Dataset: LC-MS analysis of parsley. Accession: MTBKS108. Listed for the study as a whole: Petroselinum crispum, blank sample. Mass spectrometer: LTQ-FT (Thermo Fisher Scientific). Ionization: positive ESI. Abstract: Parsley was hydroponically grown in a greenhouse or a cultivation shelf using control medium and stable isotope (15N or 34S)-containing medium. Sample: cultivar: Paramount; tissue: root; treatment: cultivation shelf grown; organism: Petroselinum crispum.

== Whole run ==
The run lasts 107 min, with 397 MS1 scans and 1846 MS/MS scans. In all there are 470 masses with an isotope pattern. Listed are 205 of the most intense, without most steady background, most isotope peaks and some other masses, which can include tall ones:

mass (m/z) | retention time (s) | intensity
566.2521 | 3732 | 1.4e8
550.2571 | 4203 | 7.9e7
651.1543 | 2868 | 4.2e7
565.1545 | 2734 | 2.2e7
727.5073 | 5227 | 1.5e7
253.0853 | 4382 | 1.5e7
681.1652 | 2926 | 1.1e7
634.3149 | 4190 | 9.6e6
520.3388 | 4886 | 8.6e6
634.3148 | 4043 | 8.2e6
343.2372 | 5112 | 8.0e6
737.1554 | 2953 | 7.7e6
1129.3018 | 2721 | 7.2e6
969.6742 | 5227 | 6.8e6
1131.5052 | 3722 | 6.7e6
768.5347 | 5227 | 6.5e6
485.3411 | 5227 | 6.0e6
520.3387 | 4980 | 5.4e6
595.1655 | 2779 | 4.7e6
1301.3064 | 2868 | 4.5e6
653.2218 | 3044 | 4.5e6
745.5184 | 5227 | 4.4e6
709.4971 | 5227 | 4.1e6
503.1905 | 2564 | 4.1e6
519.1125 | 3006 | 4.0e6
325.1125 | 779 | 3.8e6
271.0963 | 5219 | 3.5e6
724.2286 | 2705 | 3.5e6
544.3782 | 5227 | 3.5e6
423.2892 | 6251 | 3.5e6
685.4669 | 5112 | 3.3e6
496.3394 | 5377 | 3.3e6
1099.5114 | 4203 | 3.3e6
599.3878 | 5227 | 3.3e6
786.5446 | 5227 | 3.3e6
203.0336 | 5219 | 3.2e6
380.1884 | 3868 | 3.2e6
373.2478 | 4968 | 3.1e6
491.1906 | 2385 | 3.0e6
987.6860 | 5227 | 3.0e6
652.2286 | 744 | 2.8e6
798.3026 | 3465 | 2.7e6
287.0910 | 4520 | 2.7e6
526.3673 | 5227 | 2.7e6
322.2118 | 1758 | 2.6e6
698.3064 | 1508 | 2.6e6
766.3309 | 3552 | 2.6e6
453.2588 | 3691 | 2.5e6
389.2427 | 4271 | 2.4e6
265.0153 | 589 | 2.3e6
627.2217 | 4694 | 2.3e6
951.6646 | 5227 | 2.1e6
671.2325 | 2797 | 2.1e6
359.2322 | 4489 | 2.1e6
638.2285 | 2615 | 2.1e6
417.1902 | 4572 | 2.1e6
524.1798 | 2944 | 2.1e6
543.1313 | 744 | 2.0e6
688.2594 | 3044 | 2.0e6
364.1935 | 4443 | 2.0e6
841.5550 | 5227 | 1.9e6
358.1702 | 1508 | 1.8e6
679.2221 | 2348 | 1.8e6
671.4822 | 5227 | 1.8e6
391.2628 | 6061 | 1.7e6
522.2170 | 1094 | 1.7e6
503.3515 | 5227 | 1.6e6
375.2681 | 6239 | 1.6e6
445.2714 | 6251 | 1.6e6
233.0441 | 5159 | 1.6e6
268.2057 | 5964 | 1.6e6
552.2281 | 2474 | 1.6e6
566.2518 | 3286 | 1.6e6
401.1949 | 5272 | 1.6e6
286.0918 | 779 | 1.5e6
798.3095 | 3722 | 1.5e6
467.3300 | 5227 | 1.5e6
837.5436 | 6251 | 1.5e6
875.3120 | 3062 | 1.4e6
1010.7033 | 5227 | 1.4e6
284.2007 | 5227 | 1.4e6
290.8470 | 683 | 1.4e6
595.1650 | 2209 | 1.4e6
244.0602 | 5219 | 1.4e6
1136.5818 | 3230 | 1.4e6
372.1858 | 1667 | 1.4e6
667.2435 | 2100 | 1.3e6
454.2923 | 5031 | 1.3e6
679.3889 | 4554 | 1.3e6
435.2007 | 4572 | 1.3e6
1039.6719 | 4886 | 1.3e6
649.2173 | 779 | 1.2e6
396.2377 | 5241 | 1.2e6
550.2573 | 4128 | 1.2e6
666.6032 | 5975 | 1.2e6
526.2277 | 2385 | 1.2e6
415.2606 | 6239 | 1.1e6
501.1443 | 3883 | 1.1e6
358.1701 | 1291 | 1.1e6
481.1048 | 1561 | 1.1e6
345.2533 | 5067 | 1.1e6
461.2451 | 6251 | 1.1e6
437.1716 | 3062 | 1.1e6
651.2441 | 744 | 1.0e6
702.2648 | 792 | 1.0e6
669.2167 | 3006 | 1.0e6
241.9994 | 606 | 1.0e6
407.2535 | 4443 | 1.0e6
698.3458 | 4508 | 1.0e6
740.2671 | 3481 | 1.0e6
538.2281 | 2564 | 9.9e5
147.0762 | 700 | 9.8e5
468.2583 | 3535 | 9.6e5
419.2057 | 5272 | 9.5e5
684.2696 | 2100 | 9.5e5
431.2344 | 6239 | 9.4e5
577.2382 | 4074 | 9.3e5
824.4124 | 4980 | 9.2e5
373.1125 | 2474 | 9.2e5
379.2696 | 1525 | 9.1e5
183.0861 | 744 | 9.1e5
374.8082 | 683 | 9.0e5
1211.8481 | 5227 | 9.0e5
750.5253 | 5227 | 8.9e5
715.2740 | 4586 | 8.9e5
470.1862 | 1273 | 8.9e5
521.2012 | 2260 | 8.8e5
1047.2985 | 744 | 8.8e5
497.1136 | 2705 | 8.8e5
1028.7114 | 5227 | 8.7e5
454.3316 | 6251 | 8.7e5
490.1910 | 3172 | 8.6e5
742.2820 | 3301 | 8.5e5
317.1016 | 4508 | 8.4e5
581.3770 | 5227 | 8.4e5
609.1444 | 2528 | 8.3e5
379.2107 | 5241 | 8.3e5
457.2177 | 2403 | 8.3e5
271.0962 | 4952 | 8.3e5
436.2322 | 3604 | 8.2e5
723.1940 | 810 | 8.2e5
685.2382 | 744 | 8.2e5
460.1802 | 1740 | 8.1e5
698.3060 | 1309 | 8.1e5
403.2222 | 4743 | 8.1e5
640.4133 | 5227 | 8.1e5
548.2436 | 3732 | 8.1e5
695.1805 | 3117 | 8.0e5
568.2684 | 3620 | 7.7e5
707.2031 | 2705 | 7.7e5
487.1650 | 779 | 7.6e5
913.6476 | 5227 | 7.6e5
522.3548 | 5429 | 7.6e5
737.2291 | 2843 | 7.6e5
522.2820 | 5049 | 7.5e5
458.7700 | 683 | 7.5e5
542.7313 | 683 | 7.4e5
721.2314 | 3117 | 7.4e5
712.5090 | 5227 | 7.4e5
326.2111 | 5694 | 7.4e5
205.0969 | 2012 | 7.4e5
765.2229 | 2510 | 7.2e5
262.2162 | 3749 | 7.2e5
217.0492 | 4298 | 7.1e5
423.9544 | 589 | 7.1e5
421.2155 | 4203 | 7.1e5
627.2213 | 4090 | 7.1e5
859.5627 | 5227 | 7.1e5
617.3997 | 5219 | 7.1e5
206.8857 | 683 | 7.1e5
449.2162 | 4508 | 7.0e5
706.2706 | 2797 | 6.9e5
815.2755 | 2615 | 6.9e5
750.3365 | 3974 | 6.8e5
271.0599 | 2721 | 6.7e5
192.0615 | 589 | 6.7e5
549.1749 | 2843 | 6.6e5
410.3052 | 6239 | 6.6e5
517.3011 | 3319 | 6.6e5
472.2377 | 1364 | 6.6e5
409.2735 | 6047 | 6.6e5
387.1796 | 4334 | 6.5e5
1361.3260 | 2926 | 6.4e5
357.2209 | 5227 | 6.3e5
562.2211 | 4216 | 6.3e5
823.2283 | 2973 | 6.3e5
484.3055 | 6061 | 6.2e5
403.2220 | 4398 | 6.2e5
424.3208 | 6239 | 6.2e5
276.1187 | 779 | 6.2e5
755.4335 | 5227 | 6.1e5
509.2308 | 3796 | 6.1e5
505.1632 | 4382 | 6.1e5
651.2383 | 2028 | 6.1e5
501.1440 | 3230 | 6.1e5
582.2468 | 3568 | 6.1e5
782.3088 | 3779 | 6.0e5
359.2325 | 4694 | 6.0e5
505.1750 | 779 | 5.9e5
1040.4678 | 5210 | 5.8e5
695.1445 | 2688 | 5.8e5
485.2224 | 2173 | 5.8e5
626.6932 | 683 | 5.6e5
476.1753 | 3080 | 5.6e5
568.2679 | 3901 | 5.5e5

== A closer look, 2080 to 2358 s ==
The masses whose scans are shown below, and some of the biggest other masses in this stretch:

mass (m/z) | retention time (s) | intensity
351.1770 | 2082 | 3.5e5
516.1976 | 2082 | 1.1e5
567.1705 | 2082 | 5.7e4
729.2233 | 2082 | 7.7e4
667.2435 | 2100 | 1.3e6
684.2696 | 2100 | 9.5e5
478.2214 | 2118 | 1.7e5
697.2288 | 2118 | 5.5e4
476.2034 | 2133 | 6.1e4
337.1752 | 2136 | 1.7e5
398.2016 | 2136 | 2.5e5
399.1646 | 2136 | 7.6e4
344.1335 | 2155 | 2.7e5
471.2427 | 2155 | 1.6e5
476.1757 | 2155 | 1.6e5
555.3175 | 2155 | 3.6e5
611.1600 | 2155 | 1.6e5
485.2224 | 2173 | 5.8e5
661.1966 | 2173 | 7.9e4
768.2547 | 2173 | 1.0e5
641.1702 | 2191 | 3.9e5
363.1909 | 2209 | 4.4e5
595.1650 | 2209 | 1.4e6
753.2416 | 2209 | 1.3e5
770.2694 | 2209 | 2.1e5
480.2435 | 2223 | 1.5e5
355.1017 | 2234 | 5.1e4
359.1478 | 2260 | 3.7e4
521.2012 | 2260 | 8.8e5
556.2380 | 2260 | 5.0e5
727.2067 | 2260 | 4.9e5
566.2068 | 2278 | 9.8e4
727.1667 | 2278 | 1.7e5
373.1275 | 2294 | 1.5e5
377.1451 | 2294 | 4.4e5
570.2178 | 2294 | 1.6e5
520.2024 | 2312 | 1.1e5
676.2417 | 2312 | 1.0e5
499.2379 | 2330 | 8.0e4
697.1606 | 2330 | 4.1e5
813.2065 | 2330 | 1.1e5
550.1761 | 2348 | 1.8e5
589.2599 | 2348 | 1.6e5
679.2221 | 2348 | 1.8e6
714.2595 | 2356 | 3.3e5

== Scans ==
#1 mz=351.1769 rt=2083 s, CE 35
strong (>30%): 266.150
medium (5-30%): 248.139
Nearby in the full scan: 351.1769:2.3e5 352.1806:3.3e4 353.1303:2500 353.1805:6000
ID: No confident formula. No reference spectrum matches.

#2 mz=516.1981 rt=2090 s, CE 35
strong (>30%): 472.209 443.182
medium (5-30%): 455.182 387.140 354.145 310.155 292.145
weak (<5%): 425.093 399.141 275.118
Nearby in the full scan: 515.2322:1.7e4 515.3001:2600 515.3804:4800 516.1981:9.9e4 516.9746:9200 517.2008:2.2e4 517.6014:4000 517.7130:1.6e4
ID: Neutral losses: CO2 to 472.209, C6H10O5 to 354.145. Formula candidates: C25H30N3O9+, score 0.22. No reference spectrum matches.

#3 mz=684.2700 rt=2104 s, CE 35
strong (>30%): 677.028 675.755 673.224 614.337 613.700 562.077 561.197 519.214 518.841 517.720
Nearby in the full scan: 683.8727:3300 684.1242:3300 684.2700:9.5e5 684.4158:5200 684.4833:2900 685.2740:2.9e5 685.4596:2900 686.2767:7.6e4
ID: Tentative composition C28H46NO18+. A better scan would help confirm this. Much of the strong signal is not assigned to this ion.

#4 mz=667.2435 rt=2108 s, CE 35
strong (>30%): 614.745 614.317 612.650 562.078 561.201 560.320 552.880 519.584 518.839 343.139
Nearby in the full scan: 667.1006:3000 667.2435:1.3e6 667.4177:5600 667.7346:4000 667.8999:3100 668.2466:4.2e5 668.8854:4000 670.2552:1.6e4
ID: Tentative composition C28H43O18+. This ion alone may not settle the call. Much of the strong signal is not assigned to this ion.

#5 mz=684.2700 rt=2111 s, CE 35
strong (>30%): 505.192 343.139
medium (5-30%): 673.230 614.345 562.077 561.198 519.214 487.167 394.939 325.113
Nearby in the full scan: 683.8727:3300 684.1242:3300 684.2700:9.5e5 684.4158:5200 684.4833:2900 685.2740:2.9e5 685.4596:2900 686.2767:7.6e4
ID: Tentative composition C28H46NO18+.
Assigned peaks:
- 325.113: C12H21O10+
- 343.139: C16H23O8+
- 487.167: C18H31O15+
- 505.192: C22H33O13+

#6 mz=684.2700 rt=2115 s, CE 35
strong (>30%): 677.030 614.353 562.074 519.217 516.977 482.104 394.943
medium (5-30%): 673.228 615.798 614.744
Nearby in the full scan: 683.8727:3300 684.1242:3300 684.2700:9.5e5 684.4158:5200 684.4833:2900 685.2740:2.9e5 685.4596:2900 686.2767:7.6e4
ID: Tentative composition C28H46NO18+. A better scan would help confirm this. Much of the strong signal is not assigned to this ion.

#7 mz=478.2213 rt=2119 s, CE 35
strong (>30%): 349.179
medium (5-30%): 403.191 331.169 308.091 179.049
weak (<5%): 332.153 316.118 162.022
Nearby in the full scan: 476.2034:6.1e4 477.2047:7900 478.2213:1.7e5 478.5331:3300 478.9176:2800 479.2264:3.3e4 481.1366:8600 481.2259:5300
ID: Neutral losses: C5H7NO3 to 349.179. Formula candidates: C20H36N3O8S+, score 0.33; C23H37NNaO6S+, score 0.08. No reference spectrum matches.

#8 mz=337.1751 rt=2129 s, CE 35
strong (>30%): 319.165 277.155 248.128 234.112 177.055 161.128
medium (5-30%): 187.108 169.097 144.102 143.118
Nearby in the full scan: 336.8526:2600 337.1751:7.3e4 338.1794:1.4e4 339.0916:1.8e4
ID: Tentative composition C17H25N2O5+.
Assigned peaks:
- 143.118: C7H15N2O+
- 144.102: C7H14NO2+
- 161.128: C7H17N2O2+
- 169.097: C8H13N2O2+
- 177.055: C10H9O3+
- 187.108: C8H15N2O3+
- 234.112: C13H16NO3+
- 248.128: C14H18NO3+ (C3H7NO2 lost)
- 277.155: C15H21N2O3+ (C2H4O2 lost)
- 319.165: C17H23N2O4+ (H2O lost)

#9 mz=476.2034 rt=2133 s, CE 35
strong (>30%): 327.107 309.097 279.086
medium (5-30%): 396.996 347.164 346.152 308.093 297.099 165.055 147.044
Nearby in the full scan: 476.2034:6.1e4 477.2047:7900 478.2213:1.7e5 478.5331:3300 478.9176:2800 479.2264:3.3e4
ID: No confident formula. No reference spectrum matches.

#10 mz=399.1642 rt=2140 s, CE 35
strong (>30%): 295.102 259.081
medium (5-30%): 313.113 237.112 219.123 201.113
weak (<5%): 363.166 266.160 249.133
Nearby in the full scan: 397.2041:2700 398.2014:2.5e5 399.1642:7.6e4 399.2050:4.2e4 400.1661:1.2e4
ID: Formula candidates: C19H27O9+, score 0.85. If right, neutral C19H26O9, [M+H]+. Assuming C19H27O9+: peaks explained: 295.102 C11H19O9+, 259.081 C11H15O7+, 237.112 C13H17O4+, 219.123 C10H19O5+, 201.113 C10H17O4+. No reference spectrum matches.

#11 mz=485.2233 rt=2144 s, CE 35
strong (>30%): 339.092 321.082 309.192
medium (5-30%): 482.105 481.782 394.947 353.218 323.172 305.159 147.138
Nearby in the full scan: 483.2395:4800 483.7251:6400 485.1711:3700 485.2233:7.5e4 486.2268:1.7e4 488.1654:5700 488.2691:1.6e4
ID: Neutral losses: C6H8O6 to 309.192. No confident formula. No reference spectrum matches.

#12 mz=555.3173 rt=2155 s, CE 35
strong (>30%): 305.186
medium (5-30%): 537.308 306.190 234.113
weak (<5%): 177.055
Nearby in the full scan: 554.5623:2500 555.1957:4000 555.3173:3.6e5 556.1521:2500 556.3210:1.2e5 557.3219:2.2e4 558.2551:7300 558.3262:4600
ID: [M+H]+ of C30H42N4O6; a weak lead is COc1cc(C=CC(=O)NCCCNCCCCNCCCNC(=O)C=Cc2ccc(O)c(OC)c2)ccc1O or something close to it.
Candidates for C30H42N4O6 [M+H]+, with the chance of each:
- COc1cc(C=CC(=O)NCCCNCCCCNCCCNC(=O)C=Cc2ccc(O)c(OC)c2)ccc1O 0.36
- COc1cc(C=CC(=O)N(CCCN)CCCCN(CCCN)C(=O)C=Cc2ccc(O)c(OC)c2)ccc1O 0.08
- COc1cc(C=CC(=O)NCCCNCCCCN(CCCN)C(=O)C=Cc2ccc(O)c(OC)c2)ccc1O (in silico) 0.03
- none of these 0.53
Assigned peaks:
- 234.113: C13H16NO3+
- 305.186: C17H25N2O3+
- 537.308: C30H41N4O5+ (H2O lost)

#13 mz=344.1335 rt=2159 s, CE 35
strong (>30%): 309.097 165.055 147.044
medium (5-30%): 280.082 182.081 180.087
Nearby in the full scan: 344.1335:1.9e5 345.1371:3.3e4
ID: Composition C15H22NO8+; not identified further.
Assigned peaks:
- 147.044: C9H7O2+
- 165.055: C9H9O3+
- 180.087: C6H14NO5+
- 182.081: C9H12NO3+
- 280.082: C13H14NO6+
- 309.097: C15H17O7+ (H2O + NH3 lost)

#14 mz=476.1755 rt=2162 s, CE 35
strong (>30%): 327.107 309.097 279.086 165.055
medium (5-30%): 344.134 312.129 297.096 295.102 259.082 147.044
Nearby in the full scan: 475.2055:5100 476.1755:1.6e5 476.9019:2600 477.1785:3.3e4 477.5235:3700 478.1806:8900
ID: Composition C20H30NO12+; not identified further.
Assigned peaks:
- 147.044: C9H7O2+
- 165.055: C9H9O3+
- 259.082: C11H15O7+
- 279.086: C14H15O6+
- 295.102: C11H19O9+
- 297.096: C14H17O7+
- 309.097: C15H17O7+
- 312.129: C11H22NO9+
- 327.107: C15H19O8+
- 344.134: C15H22NO8+

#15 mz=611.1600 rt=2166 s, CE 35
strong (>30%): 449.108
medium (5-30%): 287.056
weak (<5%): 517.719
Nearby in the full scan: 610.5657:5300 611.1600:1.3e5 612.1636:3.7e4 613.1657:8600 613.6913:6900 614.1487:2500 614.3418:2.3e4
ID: Composition C27H31O16+; not identified further.
Assigned peaks:
- 287.056: C15H11O6+
- 449.108: C21H21O11+

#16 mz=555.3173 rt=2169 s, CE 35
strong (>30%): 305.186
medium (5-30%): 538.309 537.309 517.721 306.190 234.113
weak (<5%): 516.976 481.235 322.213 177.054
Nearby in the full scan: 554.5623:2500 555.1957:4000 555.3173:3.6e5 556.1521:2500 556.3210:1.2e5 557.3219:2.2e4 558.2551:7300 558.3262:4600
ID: Likely formula C30H42N4O6 ([M+H]+, ion C30H43N4O6+).
Candidates for C30H42N4O6 [M+H]+, with the chance of each:
- COc1cc(C=CC(=O)NCCCNCCCCNCCCNC(=O)C=Cc2ccc(O)c(OC)c2)ccc1O 0.36
- COc1cc(C=CC(=O)N(CCCN)CCCCN(CCCN)C(=O)C=Cc2ccc(O)c(OC)c2)ccc1O 0.08
- COc1cc(C=CC(=O)NCCCNCCCCN(CCCN)C(=O)C=Cc2ccc(O)c(OC)c2)ccc1O (in silico) 0.03
- none of these 0.53
Assigned peaks:
- 234.113: C13H16NO3+
- 305.186: C17H25N2O3+
- 322.213: C17H28N3O3+
- 537.309: C30H41N4O5+ (H2O lost)

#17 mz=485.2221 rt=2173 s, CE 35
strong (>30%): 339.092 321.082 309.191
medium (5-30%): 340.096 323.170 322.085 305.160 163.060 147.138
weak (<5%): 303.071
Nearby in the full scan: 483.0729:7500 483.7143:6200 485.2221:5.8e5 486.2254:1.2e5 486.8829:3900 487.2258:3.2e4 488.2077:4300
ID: Neutral losses: C6H10O5 to 323.170, C6H8O6 to 309.191, C6H12O6 to 305.160. No confident formula. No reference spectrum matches.

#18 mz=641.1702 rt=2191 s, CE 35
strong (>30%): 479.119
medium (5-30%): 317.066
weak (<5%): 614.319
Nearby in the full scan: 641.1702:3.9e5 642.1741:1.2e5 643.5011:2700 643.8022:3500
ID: Likely formula C28H32O17 ([M+H]+, ion C28H33O17+). Likely class: Flavonoids.
Candidates, with the chance of each:
- COc1c(-c2ccc(OC3OC(CO)C(O)C(O)C3O)c(O)c2)oc2cc(OC3OC(CO)C(O)C(O)C3O)cc(O)c2c1=O as [M+H]+ 0.10
- Petunidin 3,5-O-diglucoside, COc1cc(-c2[o+]c3cc(O)cc(OC4OC(CO)C(O)C(O)C4O)c3cc2OC2OC(CO)C(O)C(O)C2O)cc(O)c1O as [M]+ 0.09
- Isorhamnetin-3,7-di-O-glucoside, COc1cc(-c2oc3cc(OC4OC(CO)C(O)C(O)C4O)cc(O)c3c(=O)c2OC2OC(CO)C(O)C(O)C2O)ccc1O as [M+H]+ 0.04
- COc1cc(-c2oc3cc(O)cc(O)c3c(=O)c2OC2OC(CO)C(O)C(O)C2O)ccc1OC1OC(CO)C(O)C(O)C1O as [M+H]+ 0.03
- none of these 0.74
Assigned peaks:
- 317.066: C16H13O7+
- 479.119: C22H23O12+

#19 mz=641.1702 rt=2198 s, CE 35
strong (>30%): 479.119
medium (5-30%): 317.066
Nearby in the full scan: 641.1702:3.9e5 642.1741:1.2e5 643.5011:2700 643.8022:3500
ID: Composition C28H33O17+; not identified further.
Candidates, with the chance of each:
- Petunidin 3,5-O-diglucoside, COc1cc(-c2[o+]c3cc(O)cc(OC4OC(CO)C(O)C(O)C4O)c3cc2OC2OC(CO)C(O)C(O)C2O)cc(O)c1O as [M]+ 0.16
- COc1c(-c2ccc(OC3OC(CO)C(O)C(O)C3O)c(O)c2)oc2cc(OC3OC(CO)C(O)C(O)C3O)cc(O)c2c1=O as [M+H]+ 0.13
- COc1cc(-c2oc3cc(O)cc(O)c3c(=O)c2OC2OC(CO)C(O)C(O)C2O)ccc1OC1OC(O)C(O)C(O)C1CO as [M+H]+ 0.05
- COc1cc(-c2[o+]c3cc(OC4OC(CO)C(O)C(O)C4O)cc(O)c3cc2OC2OC(CO)C(O)C(O)C2O)cc(O)c1O as [M]+ 0.04
- none of these 0.62
Assigned peaks:
- 317.066: C16H13O7+
- 479.119: C22H23O12+

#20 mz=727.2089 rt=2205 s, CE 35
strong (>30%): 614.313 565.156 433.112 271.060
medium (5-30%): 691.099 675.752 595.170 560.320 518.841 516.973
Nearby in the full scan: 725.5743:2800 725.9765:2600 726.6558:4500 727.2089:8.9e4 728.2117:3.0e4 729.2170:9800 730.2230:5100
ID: Tentative composition C32H39O19+.
Assigned peaks:
- 271.060: C15H11O5+
- 433.112: C21H21O10+
- 516.973: C17H9O19+
- 565.156: C26H29O14+

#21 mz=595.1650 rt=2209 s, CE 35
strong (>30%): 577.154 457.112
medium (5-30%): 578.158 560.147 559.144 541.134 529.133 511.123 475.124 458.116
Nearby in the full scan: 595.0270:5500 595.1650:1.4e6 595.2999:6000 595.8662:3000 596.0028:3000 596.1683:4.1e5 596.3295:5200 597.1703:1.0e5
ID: Composition C27H31O15+; not identified further.
Assigned peaks:
- 457.112: C23H21O10+
- 475.124: C23H23O11+
- 511.123: C26H23O11+
- 529.133: C26H25O12+
- 541.134: C27H25O12+ (3 H2O lost)
- 559.144: C27H27O13+ (2 H2O lost)
- 577.154: C27H29O14+ (H2O lost)

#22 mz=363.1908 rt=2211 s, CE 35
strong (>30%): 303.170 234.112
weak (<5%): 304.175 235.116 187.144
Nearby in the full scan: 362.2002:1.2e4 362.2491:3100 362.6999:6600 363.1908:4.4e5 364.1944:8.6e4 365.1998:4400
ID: Likely formula C19H26N2O5 ([M+H]+, ion C19H27N2O5+).
Assigned peaks:
- 234.112: C13H16NO3+
- 303.170: C17H23N2O3+ (C2H4O2 lost)

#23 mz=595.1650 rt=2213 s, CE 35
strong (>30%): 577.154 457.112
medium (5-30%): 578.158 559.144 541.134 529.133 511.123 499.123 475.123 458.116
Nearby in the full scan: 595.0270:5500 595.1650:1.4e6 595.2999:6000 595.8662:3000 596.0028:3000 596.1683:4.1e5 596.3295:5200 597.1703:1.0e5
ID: Composition C27H31O15+; not identified further.
Assigned peaks:
- 457.112: C23H21O10+
- 475.123: C23H23O11+
- 499.123: C25H23O11+
- 511.123: C26H23O11+
- 529.133: C26H25O12+
- 541.134: C27H25O12+ (3 H2O lost)
- 559.144: C27H27O13+ (2 H2O lost)
- 577.154: C27H29O14+ (H2O lost)

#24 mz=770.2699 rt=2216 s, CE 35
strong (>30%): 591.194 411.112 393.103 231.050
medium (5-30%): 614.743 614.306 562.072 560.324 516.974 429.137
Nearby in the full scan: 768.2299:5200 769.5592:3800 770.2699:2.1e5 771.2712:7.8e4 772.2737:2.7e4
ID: Tentative composition C31H48NO21+.
Assigned peaks:
- 231.050: C9H11O7+
- 393.103: C15H21O12+
- 411.112: C15H23O13+
- 591.194: C25H35O16+

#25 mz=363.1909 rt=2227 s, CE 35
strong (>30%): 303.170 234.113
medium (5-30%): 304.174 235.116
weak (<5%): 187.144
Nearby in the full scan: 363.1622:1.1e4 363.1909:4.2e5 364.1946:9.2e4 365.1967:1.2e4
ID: Likely formula C19H26N2O5 ([M+H]+, ion C19H27N2O5+).
Assigned peaks:
- 234.113: C13H16NO3+
- 303.170: C17H23N2O3+ (C2H4O2 lost)

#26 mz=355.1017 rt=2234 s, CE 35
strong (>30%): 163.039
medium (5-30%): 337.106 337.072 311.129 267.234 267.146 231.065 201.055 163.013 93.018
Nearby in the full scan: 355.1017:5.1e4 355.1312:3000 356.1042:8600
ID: Tentative composition C16H19O9+.
Candidates for C16H18O9 [M+H]+, with the chance of each:
- Chlorogenic Acid, O=C(C=Cc1ccc(O)c(O)c1)OC1CC(O)(C(=O)O)CC(O)C1O 0.14
- none of these 0.86
Assigned peaks:
- 93.018: C2H5O4+
- 163.039: C9H7O3+
- 201.055: C12H9O3+
- 231.065: C13H11O4+

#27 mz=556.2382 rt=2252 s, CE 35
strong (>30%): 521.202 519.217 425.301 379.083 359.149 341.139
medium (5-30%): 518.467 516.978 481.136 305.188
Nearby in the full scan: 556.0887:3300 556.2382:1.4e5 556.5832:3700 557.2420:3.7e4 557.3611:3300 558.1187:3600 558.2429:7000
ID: Tentative composition C26H38NO12+. Much of the strong signal is not assigned to this ion.

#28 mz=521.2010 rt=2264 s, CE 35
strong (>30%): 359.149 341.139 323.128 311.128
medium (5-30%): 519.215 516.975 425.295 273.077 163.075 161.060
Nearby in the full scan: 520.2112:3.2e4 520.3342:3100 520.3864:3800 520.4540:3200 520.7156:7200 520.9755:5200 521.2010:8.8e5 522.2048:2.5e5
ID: Comes out with scan 27, whose fragments include this mass, so it may be a piece broken off in the ion source. Without that clue: Composition C26H33O11+; not identified further.
Assigned peaks:
- 161.060: C10H9O2+
- 163.075: C10H11O2+
- 273.077: C15H13O5+
- 311.128: C19H19O4+
- 323.128: C20H19O4+
- 341.139: C20H21O5+
- 359.149: C20H23O6+

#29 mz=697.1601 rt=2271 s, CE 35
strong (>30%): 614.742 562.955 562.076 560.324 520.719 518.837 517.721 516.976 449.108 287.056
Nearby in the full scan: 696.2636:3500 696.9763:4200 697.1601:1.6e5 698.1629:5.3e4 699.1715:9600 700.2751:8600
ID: Tentative composition C30H33O19+. Much of the strong signal is not assigned to this ion.

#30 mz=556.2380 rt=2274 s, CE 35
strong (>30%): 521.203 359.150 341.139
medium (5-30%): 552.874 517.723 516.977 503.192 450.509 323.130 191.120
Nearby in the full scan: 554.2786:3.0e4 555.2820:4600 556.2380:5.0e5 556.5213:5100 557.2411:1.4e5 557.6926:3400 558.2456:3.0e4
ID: Tentative composition C26H38NO12+. Much of the strong signal is not assigned to this ion.

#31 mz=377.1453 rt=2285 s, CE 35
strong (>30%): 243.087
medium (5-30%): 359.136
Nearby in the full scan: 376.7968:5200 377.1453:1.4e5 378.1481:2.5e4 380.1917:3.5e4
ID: Likely Riboflavin, Cc1cc2nc3c(=O)[nH]c(=O)nc-3n(CC(O)C(O)C(O)CO)c2cc1C (C17H20N4O6, [M+H]+). Likely class: Pteridines and derivatives.
Candidates for C17H20N4O6 [M+H]+, with the chance of each:
- Riboflavin, Cc1cc2nc3c(=O)[nH]c(=O)nc-3n(CC(O)C(O)C(O)CO)c2cc1C 0.90
- none of these 0.10
Assigned peaks:
- 359.136: C17H19N4O5+ (H2O lost)

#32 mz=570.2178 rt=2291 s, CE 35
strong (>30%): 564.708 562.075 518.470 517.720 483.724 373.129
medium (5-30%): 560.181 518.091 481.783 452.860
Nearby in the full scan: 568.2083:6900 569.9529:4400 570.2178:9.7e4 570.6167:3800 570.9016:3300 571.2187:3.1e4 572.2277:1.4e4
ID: Tentative composition C26H36NO13+. Much of the strong signal is not assigned to this ion.

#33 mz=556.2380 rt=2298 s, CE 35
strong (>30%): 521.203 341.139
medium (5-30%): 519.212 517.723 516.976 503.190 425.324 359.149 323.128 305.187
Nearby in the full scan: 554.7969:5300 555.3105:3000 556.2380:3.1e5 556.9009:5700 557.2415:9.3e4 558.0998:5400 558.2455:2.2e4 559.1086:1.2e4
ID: Tentative composition C26H38NO12+. Much of the strong signal is not assigned to this ion.

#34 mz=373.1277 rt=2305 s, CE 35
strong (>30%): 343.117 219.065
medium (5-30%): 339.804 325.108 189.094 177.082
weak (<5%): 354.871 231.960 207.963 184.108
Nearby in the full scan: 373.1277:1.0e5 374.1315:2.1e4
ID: Tentative composition C20H21O7+.
Assigned peaks:
- 219.065: C12H11O4+
- 325.108: C19H17O5+ (CH4O2 lost)
- 343.117: C19H19O6+ (CH2O lost)

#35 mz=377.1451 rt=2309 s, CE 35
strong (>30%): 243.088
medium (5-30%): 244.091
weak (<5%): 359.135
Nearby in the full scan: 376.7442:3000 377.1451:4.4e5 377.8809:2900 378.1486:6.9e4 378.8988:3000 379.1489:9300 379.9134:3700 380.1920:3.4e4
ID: Likely Riboflavin, Cc1cc2nc3c(=O)[nH]c(=O)nc-3n(CC(O)C(O)C(O)CO)c2cc1C (C17H20N4O6, [M+H]+). Likely class: Pteridines and derivatives.
Candidates for C17H20N4O6 [M+H]+, with the chance of each:
- Riboflavin, Cc1cc2nc3c(=O)[nH]c(=O)nc-3n(CC(O)C(O)C(O)CO)c2cc1C 0.90
- none of these 0.10
Assigned peaks:
- 243.088: C12H11N4O2+ (*n1c2nc(=O)[nH]c(=O)c-2nc2cc(C)c(C)cc21)

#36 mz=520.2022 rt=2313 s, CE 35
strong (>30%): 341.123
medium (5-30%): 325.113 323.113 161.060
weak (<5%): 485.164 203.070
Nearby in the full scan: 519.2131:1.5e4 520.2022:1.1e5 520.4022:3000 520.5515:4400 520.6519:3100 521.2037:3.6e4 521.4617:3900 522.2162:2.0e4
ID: Tentative composition C22H34NO13+.
Candidates for C22H30O13 [M+NH4]+, with the chance of each:
- COc1ccc(C=CC(=O)OCC2OC(OC3(CO)OC(CO)C(O)C3O)C(O)C(O)C2O)cc1 0.10
- none of these 0.90
Assigned peaks:
- 161.060: C10H9O2+
- 323.113: C16H19O7+
- 325.113: C12H21O10+
- 341.123: C16H21O8+

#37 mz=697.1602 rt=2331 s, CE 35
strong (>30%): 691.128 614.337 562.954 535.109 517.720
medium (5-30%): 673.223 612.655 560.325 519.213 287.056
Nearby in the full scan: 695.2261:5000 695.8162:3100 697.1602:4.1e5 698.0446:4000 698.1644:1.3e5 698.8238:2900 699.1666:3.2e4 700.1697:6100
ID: Tentative composition C30H33O19+. Much of the strong signal is not assigned to this ion.

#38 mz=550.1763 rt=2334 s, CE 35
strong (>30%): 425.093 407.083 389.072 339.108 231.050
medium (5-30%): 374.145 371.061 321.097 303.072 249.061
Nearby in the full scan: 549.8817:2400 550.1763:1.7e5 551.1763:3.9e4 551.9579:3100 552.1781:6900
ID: Tentative composition C22H32NO15+.
Assigned peaks:
- 231.050: C9H11O7+
- 249.061: C9H13O8+
- 303.072: C12H15O9+
- 321.097: C16H17O7+
- 339.108: C16H19O8+
- 371.061: C15H15O11+
- 374.145: C16H24NO9+
- 389.072: C15H17O12+
- 407.083: C15H19O13+
- 425.093: C15H21O14+

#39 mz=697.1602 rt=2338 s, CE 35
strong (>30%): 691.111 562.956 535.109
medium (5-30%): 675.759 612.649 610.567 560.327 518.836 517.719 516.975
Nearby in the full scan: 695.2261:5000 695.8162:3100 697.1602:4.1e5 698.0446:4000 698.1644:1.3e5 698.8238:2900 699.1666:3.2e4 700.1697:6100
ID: Tentative composition C30H33O19+. Much of the strong signal is not assigned to this ion.

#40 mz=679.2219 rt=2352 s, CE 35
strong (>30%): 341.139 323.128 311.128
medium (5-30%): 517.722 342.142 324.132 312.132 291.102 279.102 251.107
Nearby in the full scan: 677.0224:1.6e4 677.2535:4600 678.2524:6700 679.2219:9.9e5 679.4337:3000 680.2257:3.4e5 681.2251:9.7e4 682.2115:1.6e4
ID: Tentative composition C32H39O16+.
Assigned peaks:
- 251.107: C17H15O2+
- 279.102: C18H15O3+
- 291.102: C19H15O3+
- 311.128: C19H19O4+
- 323.128: C20H19O4+
- 341.139: C20H21O5+

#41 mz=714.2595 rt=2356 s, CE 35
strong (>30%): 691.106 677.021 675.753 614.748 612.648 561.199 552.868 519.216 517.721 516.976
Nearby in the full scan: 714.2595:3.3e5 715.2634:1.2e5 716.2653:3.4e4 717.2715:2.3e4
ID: Tentative composition C32H44NO17+. Much of the strong signal is not assigned to this ion.

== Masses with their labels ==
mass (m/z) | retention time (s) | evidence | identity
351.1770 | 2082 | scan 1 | unknown
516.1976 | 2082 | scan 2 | unknown
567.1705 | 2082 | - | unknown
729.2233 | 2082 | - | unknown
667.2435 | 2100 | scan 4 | tentatively C28H43O18+ (the spectrum may be mixed)
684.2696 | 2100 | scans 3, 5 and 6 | tentatively C28H46NO18+ (the spectrum may be mixed)
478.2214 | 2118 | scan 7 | unknown
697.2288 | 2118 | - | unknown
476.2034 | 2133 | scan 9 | unknown
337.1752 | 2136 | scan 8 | tentatively C17H25N2O5+
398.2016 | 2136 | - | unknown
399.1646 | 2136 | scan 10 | unknown
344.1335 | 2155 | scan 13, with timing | C15H22NO8+, probably an in-source fragment of the molecule that gives 476.1757 (C20H30NO12+)
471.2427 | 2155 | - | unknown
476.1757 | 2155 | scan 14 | C20H30NO12+
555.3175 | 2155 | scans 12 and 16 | tentatively COc1cc(C=CC(=O)NCCCNCCCCNCCCNC(=O)C=Cc2ccc(O)c(OC)c2)ccc1O or an isomer, C30H42N4O6 [M+H]+
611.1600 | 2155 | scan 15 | C27H31O16+
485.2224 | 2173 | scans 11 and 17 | unknown
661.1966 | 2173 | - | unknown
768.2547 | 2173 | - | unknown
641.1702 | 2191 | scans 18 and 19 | probably C28H32O17 [M+H]+
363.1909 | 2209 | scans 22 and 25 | probably C19H26N2O5 [M+H]+
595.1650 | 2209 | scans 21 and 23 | C27H31O15+
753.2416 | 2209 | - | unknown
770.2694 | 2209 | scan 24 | tentatively C31H48NO21+
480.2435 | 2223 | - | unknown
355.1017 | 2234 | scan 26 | tentatively C16H19O9+
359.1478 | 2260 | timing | probably an in-source fragment of the molecule that gives 521.2012 (C26H33O11+)
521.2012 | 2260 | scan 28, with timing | C26H33O11+, probably an in-source fragment of the molecule that gives 556.2380 (tentatively C26H38NO12+)
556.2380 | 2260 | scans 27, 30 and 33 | tentatively C26H38NO12+ (the spectrum may be mixed)
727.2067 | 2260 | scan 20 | tentatively C32H39O19+
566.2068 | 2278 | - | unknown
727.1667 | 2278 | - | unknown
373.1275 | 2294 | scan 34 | tentatively C20H21O7+
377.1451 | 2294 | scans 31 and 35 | likely Riboflavin, C17H20N4O6 [M+H]+
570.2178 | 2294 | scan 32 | tentatively C26H36NO13+ (the spectrum may be mixed)
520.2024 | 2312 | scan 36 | tentatively C22H34NO13+
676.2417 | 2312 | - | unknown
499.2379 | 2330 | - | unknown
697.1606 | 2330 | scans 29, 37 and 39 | tentatively C30H33O19+ (the spectrum may be mixed)
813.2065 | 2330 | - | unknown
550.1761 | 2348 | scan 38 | tentatively C22H32NO15+
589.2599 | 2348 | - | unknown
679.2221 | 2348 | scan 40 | tentatively C32H39O16+
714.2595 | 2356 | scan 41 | tentatively C32H44NO17+ (the spectrum may be mixed)